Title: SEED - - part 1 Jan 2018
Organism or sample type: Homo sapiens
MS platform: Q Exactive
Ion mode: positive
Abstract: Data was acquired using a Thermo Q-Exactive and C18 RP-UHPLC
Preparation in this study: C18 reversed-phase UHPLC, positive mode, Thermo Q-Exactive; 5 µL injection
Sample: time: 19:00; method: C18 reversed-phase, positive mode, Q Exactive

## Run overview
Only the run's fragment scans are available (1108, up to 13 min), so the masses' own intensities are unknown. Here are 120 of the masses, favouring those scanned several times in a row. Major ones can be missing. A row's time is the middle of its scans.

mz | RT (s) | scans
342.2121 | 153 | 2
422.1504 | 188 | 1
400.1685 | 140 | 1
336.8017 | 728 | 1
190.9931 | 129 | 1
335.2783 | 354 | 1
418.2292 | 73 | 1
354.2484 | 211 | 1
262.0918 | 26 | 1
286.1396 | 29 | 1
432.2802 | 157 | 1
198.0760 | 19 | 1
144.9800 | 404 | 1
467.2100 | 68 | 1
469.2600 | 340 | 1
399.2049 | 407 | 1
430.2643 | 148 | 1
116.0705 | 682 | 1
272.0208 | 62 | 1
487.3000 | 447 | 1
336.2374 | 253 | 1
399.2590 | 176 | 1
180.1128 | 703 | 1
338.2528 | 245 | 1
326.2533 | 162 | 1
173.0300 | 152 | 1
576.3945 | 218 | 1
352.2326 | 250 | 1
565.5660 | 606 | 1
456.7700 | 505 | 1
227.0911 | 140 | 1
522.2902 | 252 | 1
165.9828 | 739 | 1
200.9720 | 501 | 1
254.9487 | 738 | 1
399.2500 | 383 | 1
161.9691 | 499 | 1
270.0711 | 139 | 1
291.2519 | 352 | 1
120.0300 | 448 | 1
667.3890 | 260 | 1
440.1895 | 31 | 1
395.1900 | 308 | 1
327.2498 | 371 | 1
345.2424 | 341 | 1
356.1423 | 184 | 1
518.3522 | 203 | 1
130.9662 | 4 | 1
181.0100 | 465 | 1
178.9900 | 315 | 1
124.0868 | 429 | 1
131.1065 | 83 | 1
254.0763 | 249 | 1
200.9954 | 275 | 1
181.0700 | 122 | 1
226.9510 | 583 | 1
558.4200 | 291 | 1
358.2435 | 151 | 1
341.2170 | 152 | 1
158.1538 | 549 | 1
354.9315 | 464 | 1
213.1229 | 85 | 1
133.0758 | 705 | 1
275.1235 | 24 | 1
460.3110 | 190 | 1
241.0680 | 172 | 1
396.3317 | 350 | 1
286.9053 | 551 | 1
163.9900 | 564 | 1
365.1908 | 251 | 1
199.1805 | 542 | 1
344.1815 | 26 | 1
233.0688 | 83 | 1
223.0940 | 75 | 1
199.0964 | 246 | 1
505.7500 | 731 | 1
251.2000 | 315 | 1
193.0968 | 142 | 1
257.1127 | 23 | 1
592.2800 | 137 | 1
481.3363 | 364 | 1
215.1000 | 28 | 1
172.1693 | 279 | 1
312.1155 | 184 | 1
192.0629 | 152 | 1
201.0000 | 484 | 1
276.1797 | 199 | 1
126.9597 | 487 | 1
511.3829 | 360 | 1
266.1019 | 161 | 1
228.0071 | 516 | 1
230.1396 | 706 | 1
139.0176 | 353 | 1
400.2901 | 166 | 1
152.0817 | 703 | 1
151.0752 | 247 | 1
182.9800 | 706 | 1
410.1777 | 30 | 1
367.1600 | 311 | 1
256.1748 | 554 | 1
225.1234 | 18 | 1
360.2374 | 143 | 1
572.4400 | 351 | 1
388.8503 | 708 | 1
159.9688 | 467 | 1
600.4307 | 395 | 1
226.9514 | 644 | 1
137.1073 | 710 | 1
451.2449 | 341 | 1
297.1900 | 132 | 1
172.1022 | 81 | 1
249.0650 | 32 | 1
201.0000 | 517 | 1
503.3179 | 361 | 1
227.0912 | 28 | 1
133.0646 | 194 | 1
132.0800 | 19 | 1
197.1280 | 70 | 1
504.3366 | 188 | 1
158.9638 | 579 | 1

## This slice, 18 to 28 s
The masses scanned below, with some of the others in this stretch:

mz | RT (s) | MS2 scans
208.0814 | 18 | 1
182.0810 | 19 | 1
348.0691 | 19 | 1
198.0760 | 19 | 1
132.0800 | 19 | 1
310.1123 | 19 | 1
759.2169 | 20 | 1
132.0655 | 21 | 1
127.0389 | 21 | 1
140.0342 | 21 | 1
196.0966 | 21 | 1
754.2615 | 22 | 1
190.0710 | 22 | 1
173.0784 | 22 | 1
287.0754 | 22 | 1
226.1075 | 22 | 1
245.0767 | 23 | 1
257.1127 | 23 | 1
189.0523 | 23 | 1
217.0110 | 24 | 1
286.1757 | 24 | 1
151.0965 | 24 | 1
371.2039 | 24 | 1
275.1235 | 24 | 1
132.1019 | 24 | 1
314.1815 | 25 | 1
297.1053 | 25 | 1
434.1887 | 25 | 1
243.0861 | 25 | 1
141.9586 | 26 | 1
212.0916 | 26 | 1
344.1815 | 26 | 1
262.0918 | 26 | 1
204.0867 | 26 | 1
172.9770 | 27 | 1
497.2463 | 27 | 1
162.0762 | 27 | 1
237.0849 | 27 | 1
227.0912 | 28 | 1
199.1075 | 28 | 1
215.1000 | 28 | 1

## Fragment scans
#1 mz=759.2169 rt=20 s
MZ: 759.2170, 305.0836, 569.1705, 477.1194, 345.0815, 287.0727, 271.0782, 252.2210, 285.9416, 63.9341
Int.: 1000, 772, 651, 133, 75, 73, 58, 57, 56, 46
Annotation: Ion C27H44NaO23+, likely [M+Na]+ of C27H44O23; structure open. Confidence 0.74.
Peak assignments:
  271.0782 C10H16NaO7+
  287.0727 C10H16NaO8+
  305.0836 C10H18NaO9+
  345.0815 C14H17O10+
  477.1194 C17H26NaO14+
  759.2170 C27H44NaO23+ (precursor)
Possible structures for C27H44O23 [M+Na]+ (probability):
  COC1C(C(=O)O)OC(OC2C(OC3COC(OC4COC(OC5COC(O)C(O)C5O)C(O)C4O)C(O)C3O)OCC(O)C2O)C(O)C1O (13%)
  something else (87%)

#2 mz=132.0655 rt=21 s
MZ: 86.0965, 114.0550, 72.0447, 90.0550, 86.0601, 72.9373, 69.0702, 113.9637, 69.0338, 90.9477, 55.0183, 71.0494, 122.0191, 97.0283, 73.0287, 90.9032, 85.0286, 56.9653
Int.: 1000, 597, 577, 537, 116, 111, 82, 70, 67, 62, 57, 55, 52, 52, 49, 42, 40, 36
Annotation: Ion C5H10NO3+, likely [M+H]+ of C5H9NO3; structure open. Confidence 0.94. Class: Carboxylic acids and derivatives.
Peak assignments:
  55.0183 C3H3O+
  69.0338 C4H5O+
  71.0494 C4H7O+
  72.0447 C3H6NO+
  73.0287 C3H5O2+
  85.0286 C4H5O2+
  86.0601 C4H8NO+
  90.0550 C3H8NO2+
  97.0283 C5H5O2+
  114.0550 C5H8NO2+
Possible structures for C5H9NO3 [M+H]+ (probability):
  N-Acetyl-beta-alanine, CC(=O)NCCC(=O)O (25%)
  N-acetylalanine, CC(=O)NC(C)C(=O)O (24%)
  N-acetyl-2-hydroxypropanamide, CC(=O)NC(=O)C(C)O (4%)
  something else (47%)

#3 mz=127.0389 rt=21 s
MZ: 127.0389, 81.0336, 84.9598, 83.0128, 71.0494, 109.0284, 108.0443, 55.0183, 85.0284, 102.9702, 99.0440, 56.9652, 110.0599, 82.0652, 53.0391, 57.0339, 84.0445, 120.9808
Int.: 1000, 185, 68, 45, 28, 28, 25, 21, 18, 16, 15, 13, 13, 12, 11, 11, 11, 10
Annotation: Composition C6H7O3+; not identified further. Confidence 1.00. Class: Pyrans. Possibly formed in the source.
Peak assignments:
  53.0391 C4H5+
  55.0183 C3H3O+
  57.0339 C3H5O+
  71.0494 C4H7O+
  81.0336 C5H5O+
  83.0128 C4H3O2+
  85.0284 C4H5O2+
  99.0440 C5H7O2+
  109.0284 C6H5O2+
  127.0389 C6H7O3+ (precursor)

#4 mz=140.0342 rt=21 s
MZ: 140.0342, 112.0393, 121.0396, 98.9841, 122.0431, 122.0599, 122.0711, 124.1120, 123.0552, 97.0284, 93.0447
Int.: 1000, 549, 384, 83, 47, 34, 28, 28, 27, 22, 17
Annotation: Ion C6H6NO3+, likely [M+H]+ of C6H5NO3; structure open. Confidence 0.94.
Peak assignments:
  112.0393 C5H6NO2+
  140.0342 C6H6NO3+ (precursor)

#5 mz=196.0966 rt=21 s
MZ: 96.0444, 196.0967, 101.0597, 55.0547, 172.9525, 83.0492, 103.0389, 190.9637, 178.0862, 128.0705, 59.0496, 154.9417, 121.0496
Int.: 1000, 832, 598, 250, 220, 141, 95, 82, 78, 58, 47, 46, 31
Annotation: Composition C10H14NO3+; not identified further. Confidence 0.99.
Peak assignments:
  55.0547 C4H7+
  59.0496 C3H7O+
  83.0492 C5H7O+
  96.0444 C5H6NO+
  101.0597 C5H9O2+
  103.0389 C4H7O3+
  128.0705 C6H10NO2+
  178.0862 C10H12NO2+
  196.0967 C10H14NO3+ (precursor)
Possible structures for C10H13NO3 [M+H]+ (probability):
  5-(4-oxo-1-pyridinyl)pentanoic acid, O=C(O)CCCCn1ccc(=O)cc1 (14%)
  O=C([O-])CCCC[n+]1cccc(O)c1 (in silico) (3%)
  something else (83%)

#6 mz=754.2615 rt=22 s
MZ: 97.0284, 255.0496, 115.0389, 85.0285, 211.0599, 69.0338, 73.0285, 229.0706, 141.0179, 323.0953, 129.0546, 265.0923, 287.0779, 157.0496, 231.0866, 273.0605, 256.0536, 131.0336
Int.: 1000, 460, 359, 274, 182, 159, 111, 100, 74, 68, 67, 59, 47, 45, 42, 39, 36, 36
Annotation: Comes out with scan 1, and together they fit one molecule, C27H44O23, as [M+Na]+ there and [M+NH4]+ here. Tentatively COC1C(C(=O)O)OC(OC2C(OC3COC(OC4COC(O)C(O)C4O)C(O)C3O)OCC(OC3OCC(O)C(O)C3O)C2O)C(O)C1O or a related isomer (C27H44O23, [M+NH4]+). Confidence 0.52. Class: Organooxygen compounds.
Peak assignments:
  69.0338 C4H5O+
  73.0285 C3H5O2+
  85.0285 C4H5O2+
  97.0284 C5H5O2+
  115.0389 C5H7O3+
  129.0546 C6H9O3+
  141.0179 C6H5O4+
  157.0496 C7H9O4+
  211.0599 C10H11O5+
  229.0706 C10H13O6+
  231.0866 C10H15O6+
  255.0496 C11H11O7+
  265.0923 C10H17O8+
  323.0953 C12H19O10+
Possible structures for C27H44O23 [M+NH4]+ (probability):
  COC1C(C(=O)O)OC(OC2C(OC3COC(OC4COC(O)C(O)C4O)C(O)C3O)OCC(OC3OCC(O)C(O)C3O)C2O)C(O)C1O (17%)
  COC1C(C(=O)O)OC(O)C(OC2OCC(OC3OCC(OC4OCC(OC5OCC(O)C(O)C5O)C(O)C4O)C(O)C3O)C(O)C2O)C1O (3%)
  COC1C(C(=O)O)OC(OC2C(OC3COC(OC4COC(OC5COC(O)C(O)C5O)C(O)C4O)C(O)C3O)OCC(O)C2O)C(O)C1O (3%)
  something else (77%)

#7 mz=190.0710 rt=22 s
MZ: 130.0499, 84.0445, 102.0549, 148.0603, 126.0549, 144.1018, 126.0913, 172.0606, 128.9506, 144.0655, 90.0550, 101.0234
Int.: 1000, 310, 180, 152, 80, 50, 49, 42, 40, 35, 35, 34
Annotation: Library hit: N-acetyl-dl-glutamic acid; C7H11NO5; [M+H]+; CC(=O)NC(CCC(=O)O)C(=O)O.
Peak assignments:
  84.0445 C4H6NO+
  102.0549 C4H8NO2+
  126.0549 C6H8NO2+
  130.0499 C5H8NO3+ from *CC(NC(C)=O)C(=O)O
  144.0655 C6H10NO3+
  148.0603 C5H10NO4+
  172.0606 C7H10NO4+

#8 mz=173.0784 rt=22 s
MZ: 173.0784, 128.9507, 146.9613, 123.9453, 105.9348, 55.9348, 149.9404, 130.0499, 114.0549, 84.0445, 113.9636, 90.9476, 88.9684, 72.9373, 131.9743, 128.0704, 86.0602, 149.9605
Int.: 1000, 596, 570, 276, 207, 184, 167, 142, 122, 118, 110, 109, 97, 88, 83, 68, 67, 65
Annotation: Likely inorganic or metal-containing ion. Confidence 0.80.

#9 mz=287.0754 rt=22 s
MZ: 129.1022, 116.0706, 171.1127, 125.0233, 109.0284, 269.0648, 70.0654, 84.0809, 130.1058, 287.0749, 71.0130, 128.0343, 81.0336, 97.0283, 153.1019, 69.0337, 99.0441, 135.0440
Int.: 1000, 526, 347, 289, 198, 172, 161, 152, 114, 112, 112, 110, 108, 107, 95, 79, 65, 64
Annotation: Mass differences fit H2O to 269.0648, C6H10O5 to 125.0233. Fragments with one fitting formula: 128.0343 C5H6NO3+, 125.0233 C6H5O3+, 116.0706 C5H10NO2+, 109.0284 C6H5O2+, 99.0441 C5H7O2+, 84.0809 C5H10N+, 81.0336 C5H5O+, 71.0130 C3H3O2+, 70.0654 C4H8N+, 69.0337 C4H5O+. No formula scored well. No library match.

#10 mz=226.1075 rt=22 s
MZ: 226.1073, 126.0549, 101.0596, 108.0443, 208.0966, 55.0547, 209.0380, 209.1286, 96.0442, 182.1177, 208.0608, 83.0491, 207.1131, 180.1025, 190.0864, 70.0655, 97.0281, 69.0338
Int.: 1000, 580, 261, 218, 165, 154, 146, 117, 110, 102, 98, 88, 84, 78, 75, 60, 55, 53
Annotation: Ion C11H16NO4+, likely [M+H]+ of C11H15NO4; structure open. Confidence 0.84.
Peak assignments:
  55.0547 C4H7+
  69.0338 C4H5O+
  70.0655 C4H8N+
  83.0491 C5H7O+
  96.0442 C5H6NO+
  97.0281 C5H5O2+
  101.0596 C5H9O2+
  108.0443 C6H6NO+
  126.0549 C6H8NO2+
  180.1025 C10H14NO2+
  182.1177 C10H16NO2+
  190.0864 C11H12NO2+
  208.0966 C11H14NO3+
  226.1073 C11H16NO4+ (precursor)

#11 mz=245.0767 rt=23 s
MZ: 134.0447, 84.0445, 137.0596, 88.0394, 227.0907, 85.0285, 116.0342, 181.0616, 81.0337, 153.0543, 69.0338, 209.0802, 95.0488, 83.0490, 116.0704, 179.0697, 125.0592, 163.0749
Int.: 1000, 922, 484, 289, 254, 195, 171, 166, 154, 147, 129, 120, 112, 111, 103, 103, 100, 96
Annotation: Tentatively PyroGlu-Asp, O=C(O)CC(NC(=O)C1CCC(=O)N1)C(=O)O or a related isomer (C9H12N2O6, [M+H]+). Confidence 0.51.
Peak assignments:
  69.0338 C4H5O+
  81.0337 C5H5O+
  83.0490 C5H7O+
  84.0445 C4H6NO+
  85.0285 C4H5O2+
  88.0394 C3H6NO2+
  95.0488 C6H7O+
  116.0342 C4H6NO3+
  116.0704 C5H10NO2+
  125.0592 C7H9O2+
  134.0447 C4H8NO4+
  137.0596 C8H9O2+
  153.0543 C8H9O3+
  181.0616 C8H9N2O3+
Possible structures (probability):
  PyroGlu-Asp, O=C(O)CC(NC(=O)C1CCC(=O)N1)C(=O)O as [M+H]+ (36%)
  NC(CCC(=O)O)C(=O)NC(CC(=O)O)C(=O)O as [M+H-H2O]+ (4%)
  something else (60%)

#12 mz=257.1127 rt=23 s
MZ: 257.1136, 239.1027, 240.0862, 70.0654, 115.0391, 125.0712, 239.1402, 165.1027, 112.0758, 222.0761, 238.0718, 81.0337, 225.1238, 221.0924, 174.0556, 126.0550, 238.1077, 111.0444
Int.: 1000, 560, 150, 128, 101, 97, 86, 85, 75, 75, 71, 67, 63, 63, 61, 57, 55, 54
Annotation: Composition C11H17N2O5+; not identified further. Confidence 0.96.
Peak assignments:
  70.0654 C4H8N+
  81.0337 C5H5O+
  111.0444 C6H7O2+
  112.0758 C6H10NO+
  115.0391 C5H7O3+
  125.0712 C6H9N2O+
  126.0550 C6H8NO2+
  165.1027 C9H13N2O+
  174.0556 C10H8NO2+
  221.0924 C11H13N2O3+
  222.0761 C11H12NO4+
  239.1027 C11H15N2O4+
  240.0862 C11H14NO5+
  257.1136 C11H17N2O5+ (precursor)

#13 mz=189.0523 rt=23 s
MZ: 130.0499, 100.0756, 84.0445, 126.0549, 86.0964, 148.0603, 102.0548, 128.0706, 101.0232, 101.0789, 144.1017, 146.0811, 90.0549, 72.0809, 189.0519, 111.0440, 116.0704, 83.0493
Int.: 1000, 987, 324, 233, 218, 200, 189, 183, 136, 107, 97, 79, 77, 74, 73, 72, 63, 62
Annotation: Fragments with one fitting formula: 130.0499 C5H8NO3+, 111.0440 C6H7O2+, 102.0548 C4H8NO2+, 101.0232 C4H5O3+, 90.0549 C3H8NO2+, 84.0445 C4H6NO+, 83.0493 C5H7O+, 72.0809 C4H10N+. No formula scored well. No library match.

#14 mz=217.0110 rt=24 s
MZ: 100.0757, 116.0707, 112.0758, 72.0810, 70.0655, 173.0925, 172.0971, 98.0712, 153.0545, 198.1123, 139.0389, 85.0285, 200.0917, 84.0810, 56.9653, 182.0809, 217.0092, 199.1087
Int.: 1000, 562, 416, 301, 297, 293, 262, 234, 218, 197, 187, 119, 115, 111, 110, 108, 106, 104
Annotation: No formula scored well. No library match.

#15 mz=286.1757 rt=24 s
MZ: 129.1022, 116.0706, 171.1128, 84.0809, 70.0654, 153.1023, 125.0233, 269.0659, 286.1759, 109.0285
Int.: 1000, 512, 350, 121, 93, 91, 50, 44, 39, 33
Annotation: Ion C13H24N3O4+, likely [M+H]+ of C13H23N3O4; structure open. Confidence 0.92. Class: Carboxylic acids and derivatives.
Peak assignments:
  70.0654 C4H8N+
  84.0809 C5H10N+
  116.0706 C5H10NO2+
  125.0233 C6H5O3+
  129.1022 C6H13N2O+
  153.1023 C8H13N2O+
  171.1128 C8H15N2O2+
  286.1759 C13H24N3O4+ (precursor)
Possible structures for C13H23N3O4 [M+H]+ (probability):
  NCCCCCC(=O)NCC(=O)N1CCCC1C(=O)O (17%)
  CC(=O)NC(CCCCN)C(=O)N1CCCC1C(=O)O (in silico) (7%)
  something else (76%)

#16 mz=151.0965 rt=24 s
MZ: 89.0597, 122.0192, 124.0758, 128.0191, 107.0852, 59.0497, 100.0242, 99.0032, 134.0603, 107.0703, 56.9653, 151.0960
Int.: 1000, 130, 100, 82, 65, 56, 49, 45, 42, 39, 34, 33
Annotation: Ion C6H15O4+, likely [M+H]+ of C6H14O4; structure open. This scan alone may not settle the call. Confidence 0.93.
Peak assignments:
  59.0497 C3H7O+
  89.0597 C4H9O2+
  151.0960 C6H15O4+ (precursor)
Possible structures for C6H14O4 [M+H]+ (probability):
  Triethylene glycol, OCCOCCOCCO (47%)
  something else (53%)

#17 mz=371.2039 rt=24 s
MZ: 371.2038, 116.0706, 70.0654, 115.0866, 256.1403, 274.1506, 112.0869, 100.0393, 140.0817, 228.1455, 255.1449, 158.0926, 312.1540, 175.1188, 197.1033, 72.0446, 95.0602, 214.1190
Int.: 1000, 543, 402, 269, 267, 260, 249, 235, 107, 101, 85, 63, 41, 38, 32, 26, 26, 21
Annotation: Ion C15H27N6O5+, likely [M+H]+ of C15H26N6O5; structure open. Confidence 0.96.
Peak assignments:
  70.0654 C4H8N+
  72.0446 C3H6NO+
  95.0602 C5H7N2+
  100.0393 C4H6NO2+
  112.0869 C5H10N3+
  115.0866 C5H11N2O+
  116.0706 C5H10NO2+
  140.0817 C6H10N3O+
  158.0926 C6H12N3O2+
  175.1188 C6H15N4O2+
  197.1033 C8H13N4O2+
  228.1455 C9H18N5O2+
  255.1449 C11H19N4O3+
  256.1403 C10H18N5O3+
  274.1506 C10H20N5O4+
  371.2038 C15H27N6O5+ (precursor)

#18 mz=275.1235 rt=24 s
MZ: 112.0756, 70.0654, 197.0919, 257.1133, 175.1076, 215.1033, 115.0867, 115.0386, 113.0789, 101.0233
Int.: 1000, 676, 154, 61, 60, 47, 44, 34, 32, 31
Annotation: Level 3: related to the [M+H]+ ion of 2,5-Bis(acetylamino)pentanoic acid, CC(=O)NCCCC(NC(C)=O)C(=O)O, with +C2H2O2 (+58.0055 Da). Ion C11H19N2O6+, neutral C11H18N2O6. The scaffold is a hypothesis.
Peak assignments:
  70.0654 C4H8N+
  112.0756 C6H10NO+
  115.0867 C5H11N2O+
  175.1076 C7H15N2O3+
  197.0919 C9H13N2O3+
  215.1033 C9H15N2O4+
  257.1133 C11H17N2O5+

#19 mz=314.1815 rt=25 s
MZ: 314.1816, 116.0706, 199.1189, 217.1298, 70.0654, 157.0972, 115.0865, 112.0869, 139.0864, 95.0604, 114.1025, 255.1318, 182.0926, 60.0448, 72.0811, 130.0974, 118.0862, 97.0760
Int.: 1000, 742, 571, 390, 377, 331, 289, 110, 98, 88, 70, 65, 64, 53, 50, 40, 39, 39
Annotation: Ion C13H24N5O4+, likely [M+H]+ of C13H23N5O4; structure open. Confidence 1.00.
Peak assignments:
  60.0448 C2H6NO+
  70.0654 C4H8N+
  72.0811 C4H10N+
  95.0604 C5H7N2+
  97.0760 C5H9N2+
  112.0869 C5H10N3+
  114.1025 C5H12N3+
  115.0865 C5H11N2O+
  116.0706 C5H10NO2+
  118.0862 C5H12NO2+
  130.0974 C5H12N3O+
  139.0864 C7H11N2O+
  157.0972 C7H13N2O2+
  182.0926 C8H12N3O2+
  199.1189 C8H15N4O2+
  217.1298 C8H17N4O3+
  314.1816 C13H24N5O4+ (precursor)
Possible structures for C13H23N5O4 [M+H]+ (probability):
  CC(=O)NC(CCCNC(=N)N)C(=O)N1CCCC1C(=O)O (in silico) (21%)
  something else (79%)

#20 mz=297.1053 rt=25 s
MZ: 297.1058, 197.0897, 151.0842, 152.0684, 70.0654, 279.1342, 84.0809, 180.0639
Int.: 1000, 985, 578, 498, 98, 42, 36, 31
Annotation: Comes out with scan 18, and the two masses fit one molecule, C11H18N2O6, as [M+H]+ there and [M+Na]+ here. So this ion is probably C11H18N2NaO6+.
Peak assignments:
  70.0654 C4H8N+
  151.0842 C6H12N2NaO+
  152.0684 C6H11NNaO2+
  197.0897 C7H14N2NaO3+
  297.1058 C11H18N2NaO6+ (precursor)

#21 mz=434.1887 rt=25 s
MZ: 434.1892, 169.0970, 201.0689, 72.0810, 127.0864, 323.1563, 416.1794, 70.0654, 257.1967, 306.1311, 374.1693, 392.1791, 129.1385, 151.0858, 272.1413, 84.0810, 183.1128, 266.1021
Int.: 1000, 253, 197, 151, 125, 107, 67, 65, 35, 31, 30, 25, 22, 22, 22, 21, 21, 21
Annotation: Ion C17H32N5O4S2+, likely [M+H]+ of C17H31N5O4S2; structure open. Confidence 0.85. Class: Carboxylic acids and derivatives.
Peak assignments:
  70.0654 C4H8N+
  72.0810 C4H10N+
  84.0810 C5H10N+
  127.0864 C6H11N2O+
  129.1385 C7H17N2+
  151.0858 C8H11N2O+
  169.0970 C8H13N2O2+
  183.1128 C9H15N2O2+
  257.1967 C12H25N4O2+
  266.1021 C14H20NS2+
  272.1413 C12H22N3O2S+
  306.1311 C12H24N3O2S2+
  323.1563 C12H27N4O2S2+
  392.1791 C15H30N5O3S2+
  416.1794 C17H30N5O3S2+
  434.1892 C17H32N5O4S2+ (precursor)

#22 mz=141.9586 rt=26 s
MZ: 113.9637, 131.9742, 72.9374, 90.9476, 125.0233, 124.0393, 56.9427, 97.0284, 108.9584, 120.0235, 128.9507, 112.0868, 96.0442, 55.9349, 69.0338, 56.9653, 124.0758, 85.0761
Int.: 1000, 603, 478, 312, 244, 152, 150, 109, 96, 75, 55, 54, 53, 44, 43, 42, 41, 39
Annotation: Likely inorganic or metal-containing ion. Confidence 0.80.

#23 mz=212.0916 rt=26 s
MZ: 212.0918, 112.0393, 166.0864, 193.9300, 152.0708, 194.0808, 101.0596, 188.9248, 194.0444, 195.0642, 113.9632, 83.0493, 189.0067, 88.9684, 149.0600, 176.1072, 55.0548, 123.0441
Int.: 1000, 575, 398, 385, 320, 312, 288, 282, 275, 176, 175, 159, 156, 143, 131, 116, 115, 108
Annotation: Composition C10H14NO4+; not identified further. Confidence 1.00.
Peak assignments:
  55.0548 C4H7+
  83.0493 C5H7O+
  101.0596 C5H9O2+
  112.0393 C5H6NO2+
  123.0441 C7H7O2+
  149.0600 C9H9O2+
  152.0708 C8H10NO2+
  166.0864 C9H12NO2+
  194.0808 C10H12NO3+
  195.0642 C10H11O4+
  212.0918 C10H14NO4+ (precursor)

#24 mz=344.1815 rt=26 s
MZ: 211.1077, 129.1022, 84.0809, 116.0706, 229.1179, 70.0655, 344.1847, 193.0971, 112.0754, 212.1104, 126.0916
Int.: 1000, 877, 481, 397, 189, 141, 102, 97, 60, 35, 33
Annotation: Tentative composition C15H26N3O6+. Confidence 0.72.
Peak assignments:
  70.0655 C4H8N+
  84.0809 C5H10N+
  112.0754 C6H10NO+
  116.0706 C5H10NO2+
  129.1022 C6H13N2O+
  193.0971 C10H13N2O2+
  211.1077 C10H15N2O3+
  229.1179 C10H17N2O4+
  344.1847 C15H26N3O6+ (precursor)

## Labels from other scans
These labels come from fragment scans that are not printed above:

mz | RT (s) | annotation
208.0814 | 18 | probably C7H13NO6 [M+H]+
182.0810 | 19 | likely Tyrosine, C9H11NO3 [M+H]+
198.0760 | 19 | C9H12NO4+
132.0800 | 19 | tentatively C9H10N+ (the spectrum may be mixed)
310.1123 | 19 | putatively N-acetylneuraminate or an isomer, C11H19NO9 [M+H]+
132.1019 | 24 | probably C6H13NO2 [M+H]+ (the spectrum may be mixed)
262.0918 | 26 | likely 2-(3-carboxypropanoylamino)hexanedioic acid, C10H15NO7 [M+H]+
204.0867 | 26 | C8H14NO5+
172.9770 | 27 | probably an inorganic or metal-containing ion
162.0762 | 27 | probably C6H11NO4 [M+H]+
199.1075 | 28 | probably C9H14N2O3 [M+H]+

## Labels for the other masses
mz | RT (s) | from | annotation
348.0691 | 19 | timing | probably [M+K]+ of the molecule that gives 310.1123 (putatively N-acetylneuraminate or an isomer)
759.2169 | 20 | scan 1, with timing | probably [M+Na]+ of the molecule that gives 754.2615 (C27H44O23)
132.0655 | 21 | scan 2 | probably C5H9NO3 [M+H]+
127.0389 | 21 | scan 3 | C6H7O3+
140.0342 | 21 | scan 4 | probably C6H5NO3 [M+H]+
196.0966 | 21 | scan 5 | C10H14NO3+
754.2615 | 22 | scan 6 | tentatively COC1C(C(=O)O)OC(OC2C(OC3COC(OC4COC(O)C(O)C4O)C(O)C3O)OCC(OC3OCC(O)C(O)C3O)C2O)C(O)C1O or an isomer, C27H44O23 [M+NH4]+
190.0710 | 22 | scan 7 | putatively N-acetyl-dl-glutamic acid, C7H11NO5 [M+H]+
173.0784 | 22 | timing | probably [M+Na]+ of the molecule that gives 151.0965 (C6H14O4)
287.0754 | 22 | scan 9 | not assigned
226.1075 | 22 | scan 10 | probably C11H15NO4 [M+H]+
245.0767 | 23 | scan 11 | tentatively PyroGlu-Asp or an isomer, C9H12N2O6 [M+H]+
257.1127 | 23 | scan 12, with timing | probably [M+H-H2O]+ of the molecule that gives 275.1235 (C11H18N2O6)
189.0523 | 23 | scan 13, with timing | probably [M+K]+ of the molecule that gives 151.0965 (C6H14O4)
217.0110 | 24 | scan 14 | not assigned
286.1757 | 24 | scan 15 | probably C13H23N3O4 [M+H]+
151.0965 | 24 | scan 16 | probably C6H14O4 [M+H]+
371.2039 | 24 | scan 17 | probably C15H26N6O5 [M+H]+
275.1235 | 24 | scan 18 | probably C11H18N2O6 [M+H]+
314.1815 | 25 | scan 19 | probably C13H23N5O4 [M+H]+
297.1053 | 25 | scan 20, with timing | probably [M+Na]+ of the molecule that gives 275.1235 (C11H18N2O6)
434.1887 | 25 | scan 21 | probably C17H31N5O4S2 [M+H]+
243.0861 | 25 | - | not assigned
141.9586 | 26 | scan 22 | probably an inorganic or metal-containing ion
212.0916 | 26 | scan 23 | C10H14NO4+
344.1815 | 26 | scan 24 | tentatively C15H26N3O6+
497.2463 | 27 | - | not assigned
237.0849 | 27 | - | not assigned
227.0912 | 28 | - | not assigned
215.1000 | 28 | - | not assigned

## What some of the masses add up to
- At 19 s, 2 masses probably come from one molecule, putatively N-acetylneuraminate or an isomer (C11H19NO9): 310.1123 [M+H]+ and 348.0691 [M+K]+.
- At 22 s, 2 masses probably come from one molecule, tentatively COC1C(C(=O)O)OC(OC2C(OC3COC(OC4COC(O)C(O)C4O)C(O)C3O)OCC(OC3OCC(O)C(O)C3O)C2O)C(O)C1O or an isomer (C27H44O23): 754.2615 [M+NH4]+ and 759.2169 [M+Na]+.
- At 24 s, 3 masses probably come from one molecule, C6H14O4: 151.0965 [M+H]+, 173.0784 [M+Na]+ and 189.0523 [M+K]+.
- At 24 s, 3 masses probably come from one molecule, C11H18N2O6: 275.1235 [M+H]+, 297.1053 [M+Na]+ and 257.1127 [M+H-H2O]+.